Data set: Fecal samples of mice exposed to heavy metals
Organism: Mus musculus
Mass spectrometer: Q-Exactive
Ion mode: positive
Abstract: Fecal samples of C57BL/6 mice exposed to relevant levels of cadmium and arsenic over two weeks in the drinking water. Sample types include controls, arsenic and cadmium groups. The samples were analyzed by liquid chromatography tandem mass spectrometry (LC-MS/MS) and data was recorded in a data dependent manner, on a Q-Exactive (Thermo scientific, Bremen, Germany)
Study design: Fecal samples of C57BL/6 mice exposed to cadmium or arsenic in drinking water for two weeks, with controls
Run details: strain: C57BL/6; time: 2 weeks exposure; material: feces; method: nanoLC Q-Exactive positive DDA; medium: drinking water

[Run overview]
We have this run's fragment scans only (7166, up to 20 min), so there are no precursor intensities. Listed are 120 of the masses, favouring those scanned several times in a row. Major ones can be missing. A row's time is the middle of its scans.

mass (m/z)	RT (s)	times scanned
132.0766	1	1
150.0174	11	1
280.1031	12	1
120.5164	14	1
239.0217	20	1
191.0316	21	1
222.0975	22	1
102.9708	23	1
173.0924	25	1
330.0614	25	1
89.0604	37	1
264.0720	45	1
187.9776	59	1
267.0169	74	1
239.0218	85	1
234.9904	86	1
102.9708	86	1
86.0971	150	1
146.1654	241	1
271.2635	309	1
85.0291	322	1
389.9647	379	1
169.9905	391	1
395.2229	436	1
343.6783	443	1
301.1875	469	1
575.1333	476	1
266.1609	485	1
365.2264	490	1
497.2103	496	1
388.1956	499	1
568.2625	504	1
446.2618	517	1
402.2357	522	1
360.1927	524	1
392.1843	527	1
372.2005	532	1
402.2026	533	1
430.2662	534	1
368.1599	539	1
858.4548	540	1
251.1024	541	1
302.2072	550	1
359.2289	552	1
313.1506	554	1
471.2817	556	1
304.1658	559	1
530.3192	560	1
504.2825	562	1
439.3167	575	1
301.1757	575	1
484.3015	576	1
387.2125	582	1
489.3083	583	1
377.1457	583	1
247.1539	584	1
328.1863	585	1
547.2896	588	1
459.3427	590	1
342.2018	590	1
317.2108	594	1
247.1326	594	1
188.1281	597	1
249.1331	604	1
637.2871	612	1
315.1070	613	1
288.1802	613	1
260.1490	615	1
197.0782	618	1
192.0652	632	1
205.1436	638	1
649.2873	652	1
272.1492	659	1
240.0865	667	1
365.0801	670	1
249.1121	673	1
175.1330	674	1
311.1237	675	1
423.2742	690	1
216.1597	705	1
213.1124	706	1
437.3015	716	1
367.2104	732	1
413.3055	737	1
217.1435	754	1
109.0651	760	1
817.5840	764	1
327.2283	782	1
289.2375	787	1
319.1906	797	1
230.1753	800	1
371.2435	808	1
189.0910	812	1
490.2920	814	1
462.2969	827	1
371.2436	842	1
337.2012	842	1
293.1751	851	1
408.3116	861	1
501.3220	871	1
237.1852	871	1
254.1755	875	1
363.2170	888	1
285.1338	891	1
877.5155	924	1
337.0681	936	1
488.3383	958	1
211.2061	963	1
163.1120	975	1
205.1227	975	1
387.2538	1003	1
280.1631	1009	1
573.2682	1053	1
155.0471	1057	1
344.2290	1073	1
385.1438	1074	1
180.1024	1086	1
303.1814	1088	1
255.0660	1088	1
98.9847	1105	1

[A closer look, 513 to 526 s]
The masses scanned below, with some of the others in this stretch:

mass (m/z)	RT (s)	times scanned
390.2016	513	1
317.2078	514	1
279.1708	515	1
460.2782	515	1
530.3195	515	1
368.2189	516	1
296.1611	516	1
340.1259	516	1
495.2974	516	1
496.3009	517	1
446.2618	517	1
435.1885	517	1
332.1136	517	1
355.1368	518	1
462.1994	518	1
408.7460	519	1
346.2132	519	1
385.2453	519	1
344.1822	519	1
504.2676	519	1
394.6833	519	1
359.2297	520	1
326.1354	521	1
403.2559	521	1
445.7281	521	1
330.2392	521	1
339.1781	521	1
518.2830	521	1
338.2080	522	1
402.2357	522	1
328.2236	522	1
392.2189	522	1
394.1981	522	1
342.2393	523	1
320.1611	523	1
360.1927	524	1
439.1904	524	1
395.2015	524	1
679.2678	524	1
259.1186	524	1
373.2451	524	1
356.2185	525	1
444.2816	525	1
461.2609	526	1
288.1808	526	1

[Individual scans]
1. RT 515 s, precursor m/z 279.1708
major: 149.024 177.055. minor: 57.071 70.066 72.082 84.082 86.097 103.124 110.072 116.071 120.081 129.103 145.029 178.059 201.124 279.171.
Likely formula C15H22N2O3 ([M+H]+, ion C15H23N2O3+).
Chance of each structure for C15H22N2O3 [M+H]+:
- Feruloylcadaverine, COc1cc(C=CC(=O)NCCCCCN)ccc1O 0.22
- none of these 0.78
Annotated peaks:
- 70.066 = C4H8N+
- 72.082 = C4H10N+
- 84.082 = C5H10N+ (C10H13NO3 lost)
- 86.097 = C5H12N+ (C10H11NO3 lost)
- 116.071 = C5H10NO2+ (C10H13NO lost)
- 129.103 = C6H13N2O+ (C9H10O2 lost)
- 145.029 = C9H5O2+
- 149.024 = C8H5O3+ (C7H18N2 lost)
- 177.055 = C10H9O3+ (C5H14N2 lost)
- 279.171 = C15H23N2O3+ precursor

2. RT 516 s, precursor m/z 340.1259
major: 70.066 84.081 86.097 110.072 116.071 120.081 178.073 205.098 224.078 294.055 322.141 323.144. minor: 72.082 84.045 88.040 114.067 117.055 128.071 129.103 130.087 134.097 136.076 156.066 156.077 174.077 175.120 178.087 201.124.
Precursor loses C6H10O5 to 178.073. Fragments with one fitting formula: 156.077 C6H10N3O2+, 134.097 C9H12N+, 120.081 C8H10N+, 117.055 C5H9O3+, 116.071 C5H10NO2+, 110.072 C5H8N3+, 86.097 C5H12N+, 84.081 C5H10N+, 84.045 C4H6NO+, 72.082 C4H10N+, 70.066 C4H8N+. Commonly read as 120.081 (phenylalanine immonium), 110.072 (histidine immonium), 86.097 (leucine or isoleucine immonium), though other structures fit. Candidate ion formulas, none certain: C13H18N5O6+, score 0.27. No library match.

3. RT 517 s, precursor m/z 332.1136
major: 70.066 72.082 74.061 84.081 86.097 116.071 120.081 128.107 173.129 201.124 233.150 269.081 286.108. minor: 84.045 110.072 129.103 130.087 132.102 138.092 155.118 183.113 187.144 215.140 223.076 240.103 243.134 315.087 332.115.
Best ion formula, uncertain: C17H18NO6+. This scan alone may not settle the call.
Annotated peaks:
- 70.066 = C4H8N+
- 72.082 = C4H10N+
- 74.061 = C3H8NO+
- 84.045 = C4H6NO+
- 84.081 = C5H10N+
- 86.097 = C5H12N+
- 116.071 = C5H10NO2+
- 120.081 = C8H10N+
- 130.087 = C6H12NO2+
- 138.092 = C8H12NO+ (C9H6O5 lost)
- 223.076 = C15H11O2+ (C2H7NO4 lost)
- 240.103 = C15H14NO2+ (C2H4O4 lost)
- 269.081 = C16H13O4+ (CH5NO2 lost)
- 286.108 = C16H16NO4+ (CH2O2 lost)
- 315.087 = C17H15O6+ (NH3 lost)
- 332.115 = C17H18NO6+ precursor

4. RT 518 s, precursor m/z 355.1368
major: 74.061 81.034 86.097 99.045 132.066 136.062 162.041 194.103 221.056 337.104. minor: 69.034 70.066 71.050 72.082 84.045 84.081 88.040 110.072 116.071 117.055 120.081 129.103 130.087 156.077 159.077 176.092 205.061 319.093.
Likely formula C13H18N6O6 ([M+H]+, ion C13H19N6O6+). This scan alone may not settle the call.
Annotated peaks:
- 69.034 = C4H5O+
- 70.066 = C4H8N+
- 71.050 = C4H7O+
- 72.082 = C4H10N+
- 74.061 = C3H8NO+
- 81.034 = C5H5O+
- 84.045 = C4H6NO+
- 84.081 = C5H10N+
- 86.097 = C5H12N+
- 99.045 = C5H7O2+
- 110.072 = C5H8N3+
- 116.071 = C5H10NO2+
- 117.055 = C5H9O3+
- 120.081 = C8H10N+
- 129.103 = C6H13N2O+
- 132.066 = C5H10NO3+
- 176.092 = C7H14NO4+ (C6H5N5O2 lost)
- 194.103 = C7H16NO5+ (C6H3N5O lost)
- 221.056 = C10H9N2O4+ (C3H10N4O2 lost)
- 337.104 = C13H15N5O6+•

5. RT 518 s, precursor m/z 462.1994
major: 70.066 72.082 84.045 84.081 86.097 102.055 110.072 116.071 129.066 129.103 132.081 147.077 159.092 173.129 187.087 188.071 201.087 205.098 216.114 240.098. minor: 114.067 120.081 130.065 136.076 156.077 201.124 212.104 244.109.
Best ion formula, uncertain: C21H28N5O7+.
Chance of each structure for C21H27N5O7 [M+H]+:
- NC(=O)CCC(N)C(=O)NC(CCC(=O)O)C(=O)NC(Cc1c[nH]c2ccccc12)C(=O)O 0.15
- NC(=O)CCC(NC(=O)C(N)CCC(=O)O)C(=O)NC(Cc1c[nH]c2ccccc12)C(=O)O 0.10
- NC(=O)C(N)CCC(=O)NC(CCC(=O)O)C(=O)NC(Cc1c[nH]c2ccccc12)C(=O)O 0.07
- none of these 0.68
Annotated peaks:
- 70.066 = C4H8N+
- 72.082 = C4H10N+
- 84.045 = C4H6NO+
- 84.081 = C5H10N+
- 86.097 = C5H12N+
- 102.055 = C4H8NO2+
- 110.072 = C5H8N3+
- 114.067 = C4H8N3O+
- 116.071 = C5H10NO2+
- 120.081 = C8H10N+
- 129.066 = C5H9N2O2+
- 129.103 = C6H13N2O+
- 130.065 = C9H8N+
- 132.081 = C9H10N+
- 136.076 = C8H10NO+
- 147.077 = C5H11N2O3+
- 156.077 = C6H10N3O2+
- 159.092 = C10H11N2+
- 173.129 = C8H17N2O2+
- 187.087 = C11H11N2O+
- 188.071 = C11H10NO2+
- 201.087 = C8H13N2O4+
- 201.124 = C9H17N2O3+
- 205.098 = C11H13N2O2+
- 212.104 = C9H14N3O3+
- 216.114 = C12H14N3O+
- 240.098 = C10H14N3O4+
- 244.109 = C13H14N3O2+

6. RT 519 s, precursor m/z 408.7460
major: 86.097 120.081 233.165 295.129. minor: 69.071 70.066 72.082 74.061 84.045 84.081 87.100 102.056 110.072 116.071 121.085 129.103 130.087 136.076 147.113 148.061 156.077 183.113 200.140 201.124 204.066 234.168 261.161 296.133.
Fragments with one fitting formula: 156.077 C6H10N3O2+, 120.081 C8H10N+, 86.097 C5H12N+, 84.081 C5H10N+, 72.082 C4H10N+, 70.066 C4H8N+. Commonly read as 120.081 (phenylalanine immonium), 86.097 (leucine or isoleucine immonium), though other structures fit. No formula scored well. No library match.

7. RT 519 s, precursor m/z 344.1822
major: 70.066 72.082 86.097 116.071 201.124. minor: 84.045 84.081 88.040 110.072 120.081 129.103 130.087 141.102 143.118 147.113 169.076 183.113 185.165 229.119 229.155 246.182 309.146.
Tentatively Asp-Ile-Pro, CCC(C)C(NC(=O)C(N)CC(=O)O)C(=O)N1CCCC1C(=O)O or a related isomer (C15H25N3O6, [M+H]+). Class: Carboxylic acids and derivatives.
Annotated peaks:
- 70.066 = C4H8N+
- 72.082 = C4H10N+
- 84.081 = C5H10N+
- 86.097 = C5H12N+
- 116.071 = C5H10NO2+
- 129.103 = C6H13N2O+
- 130.087 = C6H12NO2+
- 169.076 = C11H9N2+
- 201.124 = C9H17N2O3+ (C6H9NO3 lost)
- 229.119 = C10H17N2O4+ (C5H9NO2 lost)
- 229.155 = C11H21N2O3+ (C4H5NO3 lost)

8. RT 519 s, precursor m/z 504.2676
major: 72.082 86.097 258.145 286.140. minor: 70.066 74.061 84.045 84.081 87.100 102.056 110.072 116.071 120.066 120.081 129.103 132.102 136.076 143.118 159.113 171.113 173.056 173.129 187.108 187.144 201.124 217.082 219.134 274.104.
Likely formula C21H37N5O9 ([M+H]+, ion C21H38N5O9+). This scan alone may not settle the call.
Annotated peaks:
- 70.066 = C4H8N+
- 72.082 = C4H10N+
- 84.081 = C5H10N+
- 86.097 = C5H12N+
- 116.071 = C5H10NO2+
- 129.103 = C6H13N2O+
- 143.118 = C7H15N2O+
- 171.113 = C8H15N2O2+
- 173.056 = C6H9N2O4+
- 201.124 = C9H17N2O3+
- 219.134 = C9H19N2O4+
- 258.145 = C11H20N3O4+
- 286.140 = C12H20N3O5+

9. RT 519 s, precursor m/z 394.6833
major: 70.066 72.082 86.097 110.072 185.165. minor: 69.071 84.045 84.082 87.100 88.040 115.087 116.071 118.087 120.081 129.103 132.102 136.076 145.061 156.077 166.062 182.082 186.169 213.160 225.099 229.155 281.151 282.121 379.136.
Fragments with one fitting formula: 110.072 C5H8N3+, 88.040 C3H6NO2+, 86.097 C5H12N+, 84.082 C5H10N+, 72.082 C4H10N+, 70.066 C4H8N+. Commonly read as 110.072 (histidine immonium), 86.097 (leucine or isoleucine immonium), 70.066 (proline immonium), though other structures fit. No formula scored well. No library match.

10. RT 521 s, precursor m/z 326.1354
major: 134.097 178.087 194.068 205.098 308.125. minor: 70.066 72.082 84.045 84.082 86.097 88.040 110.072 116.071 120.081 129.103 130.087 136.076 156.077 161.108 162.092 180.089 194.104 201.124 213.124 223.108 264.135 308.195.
Best ion formula, uncertain: C14H20N3O6+.
Annotated peaks:
- 70.066 = C4H8N+
- 72.082 = C4H10N+
- 84.082 = C5H10N+
- 86.097 = C5H12N+
- 110.072 = C5H8N3+
- 116.071 = C5H10NO2+
- 120.081 = C8H10N+
- 129.103 = C6H13N2O+ (C8H7NO5 lost)
- 134.097 = C9H12N+ (C5H8N2O6 lost)
- 156.077 = C6H10N3O2+ (C8H10O4 lost)
- 161.108 = C10H13N2+ (C4H7NO6 lost)
- 162.092 = C10H12NO+ (C4H8N2O5 lost)
- 178.087 = C10H12NO2+ (C4H8N2O4 lost)
- 194.068 = C6H12NO6+ (C8H8N2 lost)
- 194.104 = C7H16NO5+ (C7H4N2O lost)
- 205.098 = C11H13N2O2+ (C3H7NO4 lost)
- 223.108 = C11H15N2O3+ (C3H5NO3 lost)
- 264.135 = C13H18N3O3+ (CH2O3 lost)
- 308.125 = C14H18N3O5+ (H2O lost)

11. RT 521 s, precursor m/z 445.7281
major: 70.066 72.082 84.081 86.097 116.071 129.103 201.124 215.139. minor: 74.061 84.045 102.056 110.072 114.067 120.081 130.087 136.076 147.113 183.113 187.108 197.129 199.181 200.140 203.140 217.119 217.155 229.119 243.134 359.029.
Fragments with one fitting formula: 147.113 C6H15N2O2+, 120.081 C8H10N+, 116.071 C5H10NO2+, 114.067 C4H8N3O+, 110.072 C5H8N3+, 102.056 C4H8NO2+, 86.097 C5H12N+, 84.081 C5H10N+, 84.045 C4H6NO+, 74.061 C3H8NO+, 72.082 C4H10N+, 70.066 C4H8N+. Commonly read as 86.097 (leucine or isoleucine immonium), 84.081 (lysine or pipecolate immonium), 70.066 (proline immonium), though other structures fit. No formula scored well. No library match.

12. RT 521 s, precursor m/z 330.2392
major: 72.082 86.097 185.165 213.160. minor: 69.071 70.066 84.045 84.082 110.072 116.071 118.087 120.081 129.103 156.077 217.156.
Likely formula C16H31N3O4 ([M+H]+, ion C16H32N3O4+).
Chance of each structure for C16H31N3O4 [M+H]+:
- Leu-Val-Val, CC(C)CC(N)C(=O)NC(C(=O)NC(C(=O)O)C(C)C)C(C)C 0.11
- Ile-Val-Val, CCC(C)C(N)C(=O)NC(C(=O)NC(C(=O)O)C(C)C)C(C)C 0.05
- Val-Ile-Val, CCC(C)C(NC(=O)C(N)C(C)C)C(=O)NC(C(=O)O)C(C)C 0.05
- Val-Leu-Val, CC(C)CC(NC(=O)C(N)C(C)C)C(=O)NC(C(=O)O)C(C)C 0.03
- none of these 0.76
Annotated peaks:
- 70.066 = C4H8N+
- 72.082 = C4H10N+
- 84.082 = C5H10N+
- 86.097 = C5H12N+
- 116.071 = C5H10NO2+
- 185.165 = C10H21N2O+ (C6H11NO3 lost)
- 213.160 = C11H21N2O2+ (C5H11NO2 lost)
- 217.156 = C10H21N2O3+ (C6H11NO lost)

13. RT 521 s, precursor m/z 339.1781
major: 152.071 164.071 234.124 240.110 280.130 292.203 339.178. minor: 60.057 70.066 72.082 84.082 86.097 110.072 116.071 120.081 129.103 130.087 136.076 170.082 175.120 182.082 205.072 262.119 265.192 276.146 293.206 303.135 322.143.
Fragments with one fitting formula: 120.081 C8H10N+, 116.071 C5H10NO2+, 110.072 C5H8N3+, 86.097 C5H12N+, 84.082 C5H10N+, 72.082 C4H10N+, 70.066 C4H8N+. Candidate ion formulas, none certain: C14H23N6O4+, score 0.39. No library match.

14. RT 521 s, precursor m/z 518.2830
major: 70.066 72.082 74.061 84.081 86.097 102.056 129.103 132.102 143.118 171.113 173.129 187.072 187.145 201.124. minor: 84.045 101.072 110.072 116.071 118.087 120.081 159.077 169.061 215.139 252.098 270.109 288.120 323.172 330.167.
Likely formula C22H39N5O9 ([M+H]+, ion C22H40N5O9+).
Annotated peaks:
- 70.066 = C4H8N+
- 72.082 = C4H10N+
- 74.061 = C3H8NO+
- 84.045 = C4H6NO+
- 84.081 = C5H10N+
- 86.097 = C5H12N+
- 101.072 = C4H9N2O+
- 102.056 = C4H8NO2+
- 110.072 = C5H8N3+
- 116.071 = C5H10NO2+
- 118.087 = C5H12NO2+
- 120.081 = C8H10N+
- 129.103 = C6H13N2O+
- 132.102 = C6H14NO2+
- 143.118 = C7H15N2O+
- 159.077 = C6H11N2O3+
- 169.061 = C7H9N2O3+
- 171.113 = C8H15N2O2+
- 173.129 = C8H17N2O2+
- 187.072 = C7H11N2O4+
- 187.145 = C9H19N2O2+
- 201.124 = C9H17N2O3+
- 215.139 = C10H19N2O3+
- 252.098 = C11H14N3O4+
- 270.109 = C11H16N3O5+
- 288.120 = C11H18N3O6+
- 330.167 = C14H24N3O6+ (C8H16N2O3 lost)

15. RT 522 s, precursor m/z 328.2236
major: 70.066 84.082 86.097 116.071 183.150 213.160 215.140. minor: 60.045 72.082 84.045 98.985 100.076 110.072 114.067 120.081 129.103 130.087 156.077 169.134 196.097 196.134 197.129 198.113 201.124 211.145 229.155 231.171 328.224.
Likely formula C16H29N3O4 ([M+H]+, ion C16H30N3O4+). Class: Carboxylic acids and derivatives.
Chance of each structure for C16H29N3O4 [M+H]+:
- Ile-Val-Pro, CCC(C)C(N)C(=O)NC(C(=O)N1CCCC1C(=O)O)C(C)C 0.14
- Leu-Val-Pro, CC(C)CC(N)C(=O)NC(C(=O)N1CCCC1C(=O)O)C(C)C 0.06
- Val-Ile-Pro, CCC(C)C(NC(=O)C(N)C(C)C)C(=O)N1CCCC1C(=O)O 0.06
- none of these 0.74
Annotated peaks:
- 70.066 = C4H8N+
- 72.082 = C4H10N+
- 84.082 = C5H10N+
- 86.097 = C5H12N+
- 100.076 = C5H10NO+
- 110.072 = C5H8N3+
- 114.067 = C4H8N3O+
- 116.071 = C5H10NO2+
- 120.081 = C8H10N+
- 129.103 = C6H13N2O+ (C10H17NO3 lost)
- 130.087 = C6H12NO2+ (C10H18N2O2 lost)
- 169.134 = C9H17N2O+ (C7H13NO3 lost)
- 183.150 = C10H19N2O+ (C6H11NO3 lost)
- 196.097 = C10H14NO3+ (C6H16N2O lost)
- 196.134 = C11H18NO2+ (C5H12N2O2 lost)
- 197.129 = C10H17N2O2+ (C6H13NO2 lost)
- 198.113 = C10H16NO3+ (C6H14N2O lost)
- 211.145 = C11H19N2O2+ (C5H11NO2 lost)
- 213.160 = C11H21N2O2+ (C5H9NO2 lost)
- 215.140 = C10H19N2O3+ (C6H11NO lost)
- 229.155 = C11H21N2O3+ (C5H9NO lost)
- 328.224 = C16H30N3O4+ precursor

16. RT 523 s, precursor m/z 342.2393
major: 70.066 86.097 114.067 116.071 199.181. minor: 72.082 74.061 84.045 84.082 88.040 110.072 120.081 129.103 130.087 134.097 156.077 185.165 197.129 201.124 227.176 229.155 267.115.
Tentatively Ile-Ile-Pro, CCC(C)C(N)C(=O)NC(C(=O)N1CCCC1C(=O)O)C(C)CC or a related isomer (C17H31N3O4, [M+H]+). Class: Carboxylic acids and derivatives.
Chance of each structure for C17H31N3O4 [M+H]+:
- Ile-Ile-Pro, CCC(C)C(N)C(=O)NC(C(=O)N1CCCC1C(=O)O)C(C)CC 0.22
- Ile-Leu-Pro, CCC(C)C(N)C(=O)NC(CC(C)C)C(=O)N1CCCC1C(=O)O 0.08
- Leu-Ile-Pro, CCC(C)C(NC(=O)C(N)CC(C)C)C(=O)N1CCCC1C(=O)O 0.05
- Leu-Leu-Pro, CC(C)CC(N)C(=O)NC(CC(C)C)C(=O)N1CCCC1C(=O)O 0.05
- none of these 0.60
Annotated peaks:
- 70.066 = C4H8N+
- 72.082 = C4H10N+
- 74.061 = C3H8NO+
- 84.082 = C5H10N+
- 86.097 = C5H12N+
- 110.072 = C5H8N3+
- 114.067 = C4H8N3O+
- 116.071 = C5H10NO2+
- 129.103 = C6H13N2O+
- 197.129 = C10H17N2O2+ (C7H15NO2 lost)
- 199.181 = C11H23N2O+ (C6H9NO3 lost)
- 227.176 = C12H23N2O2+ (C5H9NO2 lost)
- 229.155 = C11H21N2O3+ (C6H11NO lost)

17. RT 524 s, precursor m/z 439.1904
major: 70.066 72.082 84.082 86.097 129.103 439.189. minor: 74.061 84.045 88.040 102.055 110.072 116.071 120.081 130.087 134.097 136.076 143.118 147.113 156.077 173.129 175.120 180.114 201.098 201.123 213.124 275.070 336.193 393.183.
Fragments with one fitting formula: 156.077 C6H10N3O2+, 147.113 C6H15N2O2+, 134.097 C9H12N+, 120.081 C8H10N+, 116.071 C5H10NO2+, 102.055 C4H8NO2+, 88.040 C3H6NO2+, 86.097 C5H12N+, 84.082 C5H10N+, 84.045 C4H6NO+, 74.061 C3H8NO+, 72.082 C4H10N+, 70.066 C4H8N+. Commonly read as 120.081 (phenylalanine immonium), 84.082 (lysine or pipecolate immonium), 84.045 (glutamate or glutamine fragment), though other structures fit. No formula scored well. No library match.

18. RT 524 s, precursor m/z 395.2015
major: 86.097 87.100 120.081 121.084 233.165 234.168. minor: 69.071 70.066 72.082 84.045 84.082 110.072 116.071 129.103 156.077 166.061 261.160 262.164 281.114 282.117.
Likely formula C19H27N3O6 ([M+H]+, ion C19H28N3O6+). Class: Carboxylic acids and derivatives. The selected precursor is its M+1 isotope peak.

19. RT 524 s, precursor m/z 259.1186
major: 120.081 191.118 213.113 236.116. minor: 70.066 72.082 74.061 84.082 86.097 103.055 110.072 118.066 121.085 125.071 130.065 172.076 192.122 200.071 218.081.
Precursor loses CH2O2 to 213.113. Fragments with one fitting formula: 120.081 C8H10N+, 84.082 C5H10N+, 74.061 C3H8NO+. Commonly read as 120.081 (phenylalanine immonium), though other structures fit. No formula scored well. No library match.

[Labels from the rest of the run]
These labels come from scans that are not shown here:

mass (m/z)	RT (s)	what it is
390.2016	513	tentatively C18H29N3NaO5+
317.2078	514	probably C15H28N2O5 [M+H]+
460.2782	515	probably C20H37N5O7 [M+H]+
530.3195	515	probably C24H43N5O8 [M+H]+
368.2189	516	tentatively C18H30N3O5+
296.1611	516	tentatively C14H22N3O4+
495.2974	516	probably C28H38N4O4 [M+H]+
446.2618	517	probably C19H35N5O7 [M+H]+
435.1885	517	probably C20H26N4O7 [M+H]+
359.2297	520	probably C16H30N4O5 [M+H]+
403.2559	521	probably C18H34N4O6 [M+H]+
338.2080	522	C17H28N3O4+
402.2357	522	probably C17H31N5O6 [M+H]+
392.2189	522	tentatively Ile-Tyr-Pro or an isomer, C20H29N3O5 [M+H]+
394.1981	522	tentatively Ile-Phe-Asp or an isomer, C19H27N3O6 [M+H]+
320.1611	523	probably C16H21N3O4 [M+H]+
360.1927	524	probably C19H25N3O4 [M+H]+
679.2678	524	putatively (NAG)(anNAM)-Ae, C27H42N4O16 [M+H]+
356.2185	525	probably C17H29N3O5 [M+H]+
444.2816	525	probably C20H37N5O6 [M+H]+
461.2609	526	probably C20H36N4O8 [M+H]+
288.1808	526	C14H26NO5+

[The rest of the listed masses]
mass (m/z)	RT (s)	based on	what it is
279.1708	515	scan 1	probably C15H22N2O3 [M+H]+
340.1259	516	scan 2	unknown
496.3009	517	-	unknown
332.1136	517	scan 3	tentatively C17H18NO6+
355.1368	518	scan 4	probably C13H18N6O6 [M+H]+
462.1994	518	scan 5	tentatively C21H28N5O7+
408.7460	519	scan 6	unknown
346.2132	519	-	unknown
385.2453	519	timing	probably [M+H-H2O]+ of the molecule that gives 403.2559 (C18H34N4O6)
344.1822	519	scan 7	tentatively Asp-Ile-Pro or an isomer, C15H25N3O6 [M+H]+
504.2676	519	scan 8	probably C21H37N5O9 [M+H]+
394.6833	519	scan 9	unknown
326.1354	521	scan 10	tentatively C14H20N3O6+
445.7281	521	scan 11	unknown
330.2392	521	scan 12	probably C16H31N3O4 [M+H]+
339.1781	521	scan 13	unknown
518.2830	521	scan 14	probably C22H39N5O9 [M+H]+
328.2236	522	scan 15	probably C16H29N3O4 [M+H]+
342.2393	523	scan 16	tentatively Ile-Ile-Pro or an isomer, C17H31N3O4 [M+H]+
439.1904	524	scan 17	unknown
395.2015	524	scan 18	perhaps an isotope peak of C19H28N3O6+
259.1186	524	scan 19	unknown
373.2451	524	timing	probably [M+NH4]+ of the molecule that gives 356.2185 (C17H29N3O5)

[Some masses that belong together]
- At 521 s, 2 masses probably come from one molecule, C18H34N4O6: 403.2559 [M+H]+ and 385.2453 [M+H-H2O]+.
- At 525 s, 2 masses probably come from one molecule, C17H29N3O5: 356.2185 [M+H]+ and 373.2451 [M+NH4]+.